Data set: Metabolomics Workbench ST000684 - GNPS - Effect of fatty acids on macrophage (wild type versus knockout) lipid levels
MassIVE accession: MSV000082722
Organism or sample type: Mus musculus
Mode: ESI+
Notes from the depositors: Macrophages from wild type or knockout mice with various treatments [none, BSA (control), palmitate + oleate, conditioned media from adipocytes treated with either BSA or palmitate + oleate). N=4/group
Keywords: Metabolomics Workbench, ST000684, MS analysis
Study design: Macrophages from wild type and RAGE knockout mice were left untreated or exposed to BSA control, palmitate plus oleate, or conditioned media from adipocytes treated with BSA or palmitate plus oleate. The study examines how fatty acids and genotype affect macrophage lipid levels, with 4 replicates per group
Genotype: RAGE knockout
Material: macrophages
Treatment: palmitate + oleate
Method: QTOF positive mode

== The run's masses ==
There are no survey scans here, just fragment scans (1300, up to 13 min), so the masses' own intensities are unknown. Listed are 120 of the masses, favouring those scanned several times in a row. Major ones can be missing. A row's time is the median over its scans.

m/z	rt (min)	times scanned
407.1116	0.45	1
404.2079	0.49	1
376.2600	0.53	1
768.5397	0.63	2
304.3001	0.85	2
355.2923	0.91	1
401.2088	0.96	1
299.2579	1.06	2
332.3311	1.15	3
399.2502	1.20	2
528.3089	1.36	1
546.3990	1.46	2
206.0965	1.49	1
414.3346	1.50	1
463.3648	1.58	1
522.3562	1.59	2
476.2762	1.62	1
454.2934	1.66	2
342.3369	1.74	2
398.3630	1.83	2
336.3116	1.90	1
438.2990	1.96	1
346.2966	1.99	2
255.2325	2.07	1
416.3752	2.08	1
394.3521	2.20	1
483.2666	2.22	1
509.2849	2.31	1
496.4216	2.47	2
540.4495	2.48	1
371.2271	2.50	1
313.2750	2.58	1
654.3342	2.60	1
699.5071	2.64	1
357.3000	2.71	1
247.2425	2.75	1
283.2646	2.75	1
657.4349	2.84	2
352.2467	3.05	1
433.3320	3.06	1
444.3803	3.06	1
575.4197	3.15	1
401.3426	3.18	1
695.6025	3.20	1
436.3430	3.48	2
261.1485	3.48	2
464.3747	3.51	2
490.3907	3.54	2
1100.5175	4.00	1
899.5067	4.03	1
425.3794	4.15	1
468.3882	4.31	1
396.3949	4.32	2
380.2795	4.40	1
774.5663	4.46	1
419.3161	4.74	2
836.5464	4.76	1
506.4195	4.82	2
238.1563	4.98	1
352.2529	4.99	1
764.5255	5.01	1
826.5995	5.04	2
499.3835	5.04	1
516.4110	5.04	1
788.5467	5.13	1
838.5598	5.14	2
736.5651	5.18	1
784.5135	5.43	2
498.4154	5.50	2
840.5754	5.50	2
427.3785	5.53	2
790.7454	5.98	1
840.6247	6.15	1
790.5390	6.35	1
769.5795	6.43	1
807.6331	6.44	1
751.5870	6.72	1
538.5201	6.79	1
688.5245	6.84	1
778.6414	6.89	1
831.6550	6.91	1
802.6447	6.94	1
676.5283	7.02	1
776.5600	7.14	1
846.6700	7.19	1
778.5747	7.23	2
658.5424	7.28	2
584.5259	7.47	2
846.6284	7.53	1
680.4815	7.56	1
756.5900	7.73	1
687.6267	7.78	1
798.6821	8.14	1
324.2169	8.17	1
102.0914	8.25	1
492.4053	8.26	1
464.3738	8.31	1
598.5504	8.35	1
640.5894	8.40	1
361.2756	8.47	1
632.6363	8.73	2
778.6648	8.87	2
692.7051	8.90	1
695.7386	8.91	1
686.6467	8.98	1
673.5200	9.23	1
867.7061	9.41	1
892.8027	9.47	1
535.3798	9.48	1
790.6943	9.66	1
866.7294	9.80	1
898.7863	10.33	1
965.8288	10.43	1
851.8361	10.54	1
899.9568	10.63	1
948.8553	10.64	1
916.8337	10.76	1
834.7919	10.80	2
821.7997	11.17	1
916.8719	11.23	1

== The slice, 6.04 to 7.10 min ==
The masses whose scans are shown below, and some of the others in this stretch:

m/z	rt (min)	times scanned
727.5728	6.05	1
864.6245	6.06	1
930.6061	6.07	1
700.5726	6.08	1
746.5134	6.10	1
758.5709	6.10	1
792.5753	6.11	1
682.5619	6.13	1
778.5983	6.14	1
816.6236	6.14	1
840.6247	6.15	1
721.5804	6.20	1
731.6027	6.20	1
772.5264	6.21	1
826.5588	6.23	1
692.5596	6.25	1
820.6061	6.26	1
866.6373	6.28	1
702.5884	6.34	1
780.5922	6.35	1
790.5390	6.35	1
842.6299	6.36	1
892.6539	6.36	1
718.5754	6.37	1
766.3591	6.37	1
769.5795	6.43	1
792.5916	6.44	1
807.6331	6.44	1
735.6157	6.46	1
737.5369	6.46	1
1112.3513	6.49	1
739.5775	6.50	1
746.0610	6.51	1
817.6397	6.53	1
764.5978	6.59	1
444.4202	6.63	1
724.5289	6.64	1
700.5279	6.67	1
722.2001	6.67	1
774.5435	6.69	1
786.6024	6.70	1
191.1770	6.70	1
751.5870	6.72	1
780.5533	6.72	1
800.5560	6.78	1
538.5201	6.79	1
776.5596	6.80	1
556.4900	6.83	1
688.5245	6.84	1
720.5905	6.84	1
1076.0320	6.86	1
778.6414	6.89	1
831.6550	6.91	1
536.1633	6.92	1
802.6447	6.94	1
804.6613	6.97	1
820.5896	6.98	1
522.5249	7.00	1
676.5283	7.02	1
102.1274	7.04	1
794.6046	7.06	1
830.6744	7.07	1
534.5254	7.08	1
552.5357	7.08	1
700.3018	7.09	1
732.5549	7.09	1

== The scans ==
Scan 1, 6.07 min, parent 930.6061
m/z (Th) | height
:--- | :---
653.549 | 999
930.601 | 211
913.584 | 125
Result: Lipid: PI 40:5 (C49H85O13P, [M+NH4]+).
Peak formulas, by exact mass: 913.584 C49H86O13P+ (loss of NH3); 930.601 C49H89NO13P+ (precursor)

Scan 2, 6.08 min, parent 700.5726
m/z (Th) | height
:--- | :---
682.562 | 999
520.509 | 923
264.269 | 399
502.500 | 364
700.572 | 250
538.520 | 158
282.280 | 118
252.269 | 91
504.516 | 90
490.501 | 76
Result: Fragments are those of a hexosylceramide. Mass fits HexCer 18:1;O2/16:0, C40H77NO8, as [M+H]+. Double-bond positions are not determined.
Peak formulas, by exact mass: 252.269 C17H34N+; 264.269 C18H34N+; 282.280 C18H36NO+; 490.501 C33H64NO+; 502.500 C34H64NO+; 504.516 C34H66NO+; 520.509 C34H66NO2+; 538.520 C34H68NO3+; 682.562 C40H76NO7+ (loss of H2O); 700.572 C40H78NO8+ (precursor)

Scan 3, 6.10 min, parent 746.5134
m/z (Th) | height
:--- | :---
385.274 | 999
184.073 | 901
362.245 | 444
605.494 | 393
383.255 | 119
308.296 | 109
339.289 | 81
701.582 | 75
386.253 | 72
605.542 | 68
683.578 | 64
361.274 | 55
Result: Composition C43H73NO7P+; not identified further. (p = 0.97).
Peak formulas, by exact mass: 184.073 C5H15NO4P+; 308.296 C20H38NO+; 339.289 C21H39O3+; 361.274 C23H37O3+; 362.245 C18H37NO4P+; 383.255 C18H40O6P+; 385.274 C25H37O3+; 605.494 C41H65O3+

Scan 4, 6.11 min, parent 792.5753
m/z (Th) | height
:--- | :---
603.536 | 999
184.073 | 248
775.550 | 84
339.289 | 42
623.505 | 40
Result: Composition C42H83NO10P+; not identified further. (p = 0.97). Likely class: Glycerophospholipids.
Peak formulas, by exact mass: 184.073 C5H15NO4P+; 339.289 C21H39O3+; 603.536 C39H71O4+; 623.505 C41H67O4+; 775.550 C42H80O10P+ (loss of NH3)

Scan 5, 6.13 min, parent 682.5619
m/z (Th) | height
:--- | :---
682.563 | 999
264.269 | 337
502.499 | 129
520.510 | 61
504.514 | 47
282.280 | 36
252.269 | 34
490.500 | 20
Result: Comes out with scan 2, and together they fit one molecule, C40H77NO8, as [M+H]+ there and [M+H-H2O]+ here. That would make the ion C40H76NO7+.
Peak formulas, by exact mass: 252.269 C17H34N+; 264.269 C18H34N+; 282.280 C18H36NO+; 490.500 C33H64NO+; 502.499 C34H64NO+; 504.514 C34H66NO+; 520.510 C34H66NO2+; 682.563 C40H76NO7+ (precursor)

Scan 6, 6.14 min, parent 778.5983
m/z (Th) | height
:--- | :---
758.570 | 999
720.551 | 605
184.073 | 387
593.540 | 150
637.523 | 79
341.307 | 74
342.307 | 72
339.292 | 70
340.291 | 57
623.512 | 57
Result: Ion formula probably C42H85NO9P+. (p = 0.56).
Peak formulas, by exact mass: 184.073 C5H15NO4P+; 720.551 C39H79NO8P+ (loss of C3H6O)

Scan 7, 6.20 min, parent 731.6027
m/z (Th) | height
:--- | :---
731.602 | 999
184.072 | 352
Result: Ion formula probably C41H84N2O6P+. (p = 0.86). Likely class: Sphingolipids. A better scan would help confirm this.
Peak formulas, by exact mass: 184.072 C5H15NO4P+; 731.602 C41H84N2O6P+ (precursor)

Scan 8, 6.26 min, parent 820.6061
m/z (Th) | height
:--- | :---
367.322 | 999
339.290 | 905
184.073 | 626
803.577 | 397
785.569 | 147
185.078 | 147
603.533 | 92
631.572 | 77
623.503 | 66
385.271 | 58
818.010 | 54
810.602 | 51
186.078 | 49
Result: Losses from the precursor: NH3 to 803.577, H2O + NH3 to 785.569. No formula scored well. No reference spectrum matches.

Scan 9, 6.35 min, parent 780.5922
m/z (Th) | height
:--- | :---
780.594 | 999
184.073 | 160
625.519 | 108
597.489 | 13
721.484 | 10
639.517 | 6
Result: Ion formula probably C45H83NO7P+. (p = 0.82).
Peak formulas, by exact mass: 184.073 C5H15NO4P+; 597.489 C39H65O4+; 780.594 C45H83NO7P+ (precursor)

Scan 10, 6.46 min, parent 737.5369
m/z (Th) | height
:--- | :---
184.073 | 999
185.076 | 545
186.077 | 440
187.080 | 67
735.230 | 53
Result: Tentatively the lipid PC O-34:6 (C42H74NO7P, [M+H]+). What was isolated is the M+1 isotope of that ion. (p = 0.52)

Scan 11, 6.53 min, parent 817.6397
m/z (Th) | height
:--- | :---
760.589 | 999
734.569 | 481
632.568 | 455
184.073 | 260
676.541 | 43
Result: Ion formula probably C45H90N2O8P+. A better scan would help confirm this.

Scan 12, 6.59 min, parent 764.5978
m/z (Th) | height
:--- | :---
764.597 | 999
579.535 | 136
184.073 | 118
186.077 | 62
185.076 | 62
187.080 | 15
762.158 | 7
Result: Ion formula probably C43H84NNaO6P+. Another ion of the same compound would help confirm this.

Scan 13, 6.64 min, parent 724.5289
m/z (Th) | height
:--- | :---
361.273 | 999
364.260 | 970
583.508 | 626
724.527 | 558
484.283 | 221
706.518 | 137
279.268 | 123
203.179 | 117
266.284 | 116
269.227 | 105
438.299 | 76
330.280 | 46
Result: Tentatively the lipid PE O-36:5 (C41H74NO7P, [M+H]+). (p = 0.59).
Peak formulas, by exact mass: 203.179 C15H23+; 266.284 C18H36N+; 269.227 C20H29+; 279.268 C19H35O+; 330.280 C22H36NO+; 361.273 C23H37O3+; 364.260 C18H39NO4P+; 438.299 C21H45NO6P+; 484.283 C25H43NO6P+; 583.508 C39H67O3+; 706.518 C41H73NO6P+ (loss of H2O); 724.527 C41H75NO7P+ (precursor)

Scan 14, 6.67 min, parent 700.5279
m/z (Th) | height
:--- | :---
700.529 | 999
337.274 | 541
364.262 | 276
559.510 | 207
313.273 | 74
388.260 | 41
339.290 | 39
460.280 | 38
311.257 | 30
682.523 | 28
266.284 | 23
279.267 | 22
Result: Tentatively the lipid PE O-34:3 (C39H74NO7P, [M+H]+). (p = 0.57).
Peak formulas, by exact mass: 266.284 C18H36N+; 279.267 C19H35O+; 311.257 C19H35O3+; 313.273 C19H37O3+; 337.274 C21H37O3+; 339.290 C21H39O3+; 388.260 C20H39NO4P+; 460.280 C23H43NO6P+; 559.510 C37H67O3+; 700.529 C39H75NO7P+ (precursor)

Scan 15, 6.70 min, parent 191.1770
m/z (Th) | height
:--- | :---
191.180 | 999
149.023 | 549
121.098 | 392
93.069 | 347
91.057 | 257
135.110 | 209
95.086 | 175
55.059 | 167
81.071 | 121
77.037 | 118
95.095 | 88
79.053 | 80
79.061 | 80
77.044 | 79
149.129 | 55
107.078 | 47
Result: Losses from the precursor: C3H6 to 149.129. Low-mass fragments fit 93.069 C7H9+, 79.053 C6H7+. No formula scored well. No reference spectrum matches.

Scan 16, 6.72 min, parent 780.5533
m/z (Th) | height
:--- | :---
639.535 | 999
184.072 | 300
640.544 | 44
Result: Composition C44H79NO8P+; not identified further. (p = 1.00).
Peak formulas, by exact mass: 184.072 C5H15NO4P+; 639.535 C42H71O4+; 640.544 C38H75NO4P+

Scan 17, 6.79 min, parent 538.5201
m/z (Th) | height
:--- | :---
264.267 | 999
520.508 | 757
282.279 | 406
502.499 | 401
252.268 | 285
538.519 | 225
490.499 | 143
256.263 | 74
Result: Lipid: Cer 18:1;O2/16:0 (C34H67NO3, [M+H]+).
Peak formulas, by exact mass: 252.268 C17H34N+; 256.263 C16H34NO+; 264.267 C18H34N+; 282.279 C18H36NO+; 490.499 C33H64NO+ (loss of CH4O2); 502.499 C34H64NO+ (loss of 2 H2O); 520.508 C34H66NO2+ (loss of H2O); 538.519 C34H68NO3+ (precursor)

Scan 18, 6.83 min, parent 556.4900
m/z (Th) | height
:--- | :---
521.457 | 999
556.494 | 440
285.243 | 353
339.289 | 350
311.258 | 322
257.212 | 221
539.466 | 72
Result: Ion C33H66NO5+, likely [M+NH4]+ of C33H62O5; structure open. (p = 1.00). Likely class: Glycerolipids.
Peak formulas, by exact mass: 257.212 C15H29O3+; 285.243 C17H33O3+; 311.258 C19H35O3+; 339.289 C21H39O3+; 521.457 C33H61O4+ (loss of H2O + NH3); 539.466 C33H63O5+ (loss of NH3); 556.494 C33H66NO5+ (precursor)

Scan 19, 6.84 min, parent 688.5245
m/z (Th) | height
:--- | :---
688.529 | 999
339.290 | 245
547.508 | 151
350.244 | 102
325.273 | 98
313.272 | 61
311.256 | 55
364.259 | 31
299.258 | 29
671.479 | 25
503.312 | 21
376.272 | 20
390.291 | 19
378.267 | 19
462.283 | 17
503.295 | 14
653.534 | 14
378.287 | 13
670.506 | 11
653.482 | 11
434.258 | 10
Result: Ion formula probably C38H75NO7P+.
Peak formulas, by exact mass: 299.258 C18H35O3+; 325.273 C20H37O3+; 339.290 C21H39O3+; 350.244 C17H37NO4P+; 364.259 C18H39NO4P+; 503.312 C26H48O7P+; 547.508 C36H67O3+; 688.529 C38H75NO7P+ (precursor)

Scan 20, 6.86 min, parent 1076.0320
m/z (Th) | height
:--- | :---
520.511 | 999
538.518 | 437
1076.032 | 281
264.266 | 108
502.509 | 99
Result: Comes out with scan 17, and together they fit one molecule, C34H67NO3, as [M+H]+ there and [2M+H]+ here. That would make the ion C68H135N2O6+.

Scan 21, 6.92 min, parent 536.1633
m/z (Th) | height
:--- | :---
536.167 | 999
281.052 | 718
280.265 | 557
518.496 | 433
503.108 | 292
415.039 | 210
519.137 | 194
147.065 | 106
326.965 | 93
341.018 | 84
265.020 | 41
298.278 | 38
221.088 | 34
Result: Reads as siloxane background ion. (p = 0.95)

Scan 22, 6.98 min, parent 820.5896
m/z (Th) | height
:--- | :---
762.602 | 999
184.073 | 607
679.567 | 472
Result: Ion formula probably C47H83NO8P+. (p = 0.88). Likely class: Glycerophospholipids.
Peak formulas, by exact mass: 184.073 C5H15NO4P+; 679.567 C45H75O4+

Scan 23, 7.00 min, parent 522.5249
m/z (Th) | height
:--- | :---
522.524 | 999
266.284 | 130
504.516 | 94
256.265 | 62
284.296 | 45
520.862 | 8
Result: Composition C34H68NO2+; not identified further. (p = 1.00).
Peak formulas, by exact mass: 256.265 C16H34NO+; 266.284 C18H36N+; 284.296 C18H38NO+; 504.516 C34H66NO+ (loss of H2O); 522.524 C34H68NO2+ (precursor)

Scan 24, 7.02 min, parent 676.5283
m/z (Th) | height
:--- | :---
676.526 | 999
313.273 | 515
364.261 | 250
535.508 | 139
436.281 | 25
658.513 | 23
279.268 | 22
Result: Tentatively the lipid PE O-32:1 (C37H74NO7P, [M+H]+). (p = 0.62).
Peak formulas, by exact mass: 279.268 C19H35O+; 313.273 C19H37O3+; 436.281 C21H43NO6P+; 535.508 C35H67O3+; 658.513 C37H73NO6P+ (loss of H2O); 676.526 C37H75NO7P+ (precursor)

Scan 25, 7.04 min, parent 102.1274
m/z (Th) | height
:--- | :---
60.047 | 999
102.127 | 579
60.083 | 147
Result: Ion formula probably C6H16N+.

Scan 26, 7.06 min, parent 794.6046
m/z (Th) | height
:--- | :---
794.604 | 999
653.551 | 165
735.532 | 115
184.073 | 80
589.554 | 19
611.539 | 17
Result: Ion C44H86NNaO7P+, likely [M+Na]+ of C44H86NO7P; structure open. (p = 0.79). Likely class: Glycerophospholipids.
Peak formulas, by exact mass: 735.532 C41H77NaO7P+ (loss of C3H9N); 794.604 C44H86NNaO7P+ (precursor)

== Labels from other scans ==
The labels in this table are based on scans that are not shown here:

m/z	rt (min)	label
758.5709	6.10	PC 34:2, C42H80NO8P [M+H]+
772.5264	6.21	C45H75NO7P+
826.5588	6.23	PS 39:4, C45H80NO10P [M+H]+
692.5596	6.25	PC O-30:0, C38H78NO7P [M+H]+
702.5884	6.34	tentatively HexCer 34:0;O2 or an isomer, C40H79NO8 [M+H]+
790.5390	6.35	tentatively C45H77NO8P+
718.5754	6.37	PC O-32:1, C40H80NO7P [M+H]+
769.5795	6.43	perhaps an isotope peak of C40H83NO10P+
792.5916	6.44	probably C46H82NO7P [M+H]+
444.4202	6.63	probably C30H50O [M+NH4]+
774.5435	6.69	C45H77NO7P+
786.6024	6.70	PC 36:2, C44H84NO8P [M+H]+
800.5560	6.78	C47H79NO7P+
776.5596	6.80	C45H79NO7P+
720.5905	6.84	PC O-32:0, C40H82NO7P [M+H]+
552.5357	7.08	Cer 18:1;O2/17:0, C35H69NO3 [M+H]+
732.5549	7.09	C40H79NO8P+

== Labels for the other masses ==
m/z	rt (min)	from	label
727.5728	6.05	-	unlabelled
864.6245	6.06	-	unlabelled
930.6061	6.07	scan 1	PI 40:5, C49H85O13P [M+NH4]+
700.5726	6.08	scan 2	HexCer 18:1;O2/16:0, C40H77NO8 [M+H]+
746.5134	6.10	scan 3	C43H73NO7P+
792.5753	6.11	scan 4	C42H83NO10P+
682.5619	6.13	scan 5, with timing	probably [M+H-H2O]+ of the molecule that gives 700.5726 (HexCer 18:1;O2/16:0)
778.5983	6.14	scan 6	tentatively C42H85NO9P+
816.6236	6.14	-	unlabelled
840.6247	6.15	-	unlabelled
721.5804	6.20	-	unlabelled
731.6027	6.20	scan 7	tentatively C41H84N2O6P+
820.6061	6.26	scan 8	unlabelled
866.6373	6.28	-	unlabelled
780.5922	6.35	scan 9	tentatively C45H83NO7P+
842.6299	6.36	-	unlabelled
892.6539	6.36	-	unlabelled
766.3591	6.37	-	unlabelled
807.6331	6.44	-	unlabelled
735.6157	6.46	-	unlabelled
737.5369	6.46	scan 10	perhaps an isotope peak of C42H75NO7P+
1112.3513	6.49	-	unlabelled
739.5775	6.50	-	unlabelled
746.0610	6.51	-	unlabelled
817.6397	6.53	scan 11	tentatively C45H90N2O8P+
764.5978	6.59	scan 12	tentatively C43H84NNaO6P+
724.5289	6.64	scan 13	tentatively PE O-36:5, C41H74NO7P [M+H]+
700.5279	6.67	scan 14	tentatively PE O-34:3, C39H74NO7P [M+H]+
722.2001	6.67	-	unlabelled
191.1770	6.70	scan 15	unlabelled
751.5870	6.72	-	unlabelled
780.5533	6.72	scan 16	C44H79NO8P+
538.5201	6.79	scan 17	Cer 18:1;O2/16:0, C34H67NO3 [M+H]+
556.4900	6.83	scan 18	probably C33H62O5 [M+NH4]+
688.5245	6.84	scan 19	tentatively C38H75NO7P+
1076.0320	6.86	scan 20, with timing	probably [2M+H]+ of the molecule that gives 538.5201 (Cer 18:1;O2/16:0)
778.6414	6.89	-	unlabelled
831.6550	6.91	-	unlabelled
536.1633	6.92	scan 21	probably a siloxane background ion
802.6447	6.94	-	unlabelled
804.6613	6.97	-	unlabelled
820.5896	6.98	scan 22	tentatively C47H83NO8P+
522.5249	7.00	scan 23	C34H68NO2+
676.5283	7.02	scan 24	tentatively PE O-32:1, C37H74NO7P [M+H]+
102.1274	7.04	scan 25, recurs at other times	tentatively C6H16N+ (perhaps background, or a peak's tail)
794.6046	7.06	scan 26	probably C44H86NO7P [M+Na]+
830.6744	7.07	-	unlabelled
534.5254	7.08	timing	probably [M+H-H2O]+ of the molecule that gives 552.5357 (Cer 18:1;O2/17:0)
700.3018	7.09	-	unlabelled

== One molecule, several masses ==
- At 6.08 min, 2 masses probably come from one molecule, HexCer 18:1;O2/16:0 (C40H77NO8): 700.5726 [M+H]+ and 682.5619 [M+H-H2O]+.
- At 6.79 min, 2 masses probably come from one molecule, Cer 18:1;O2/16:0 (C34H67NO3): 538.5201 [M+H]+ and 1076.0320 [2M+H]+.
- At 7.08 min, 2 masses probably come from one molecule, Cer 18:1;O2/17:0 (C35H69NO3): 552.5357 [M+H]+ and 534.5254 [M+H-H2O]+.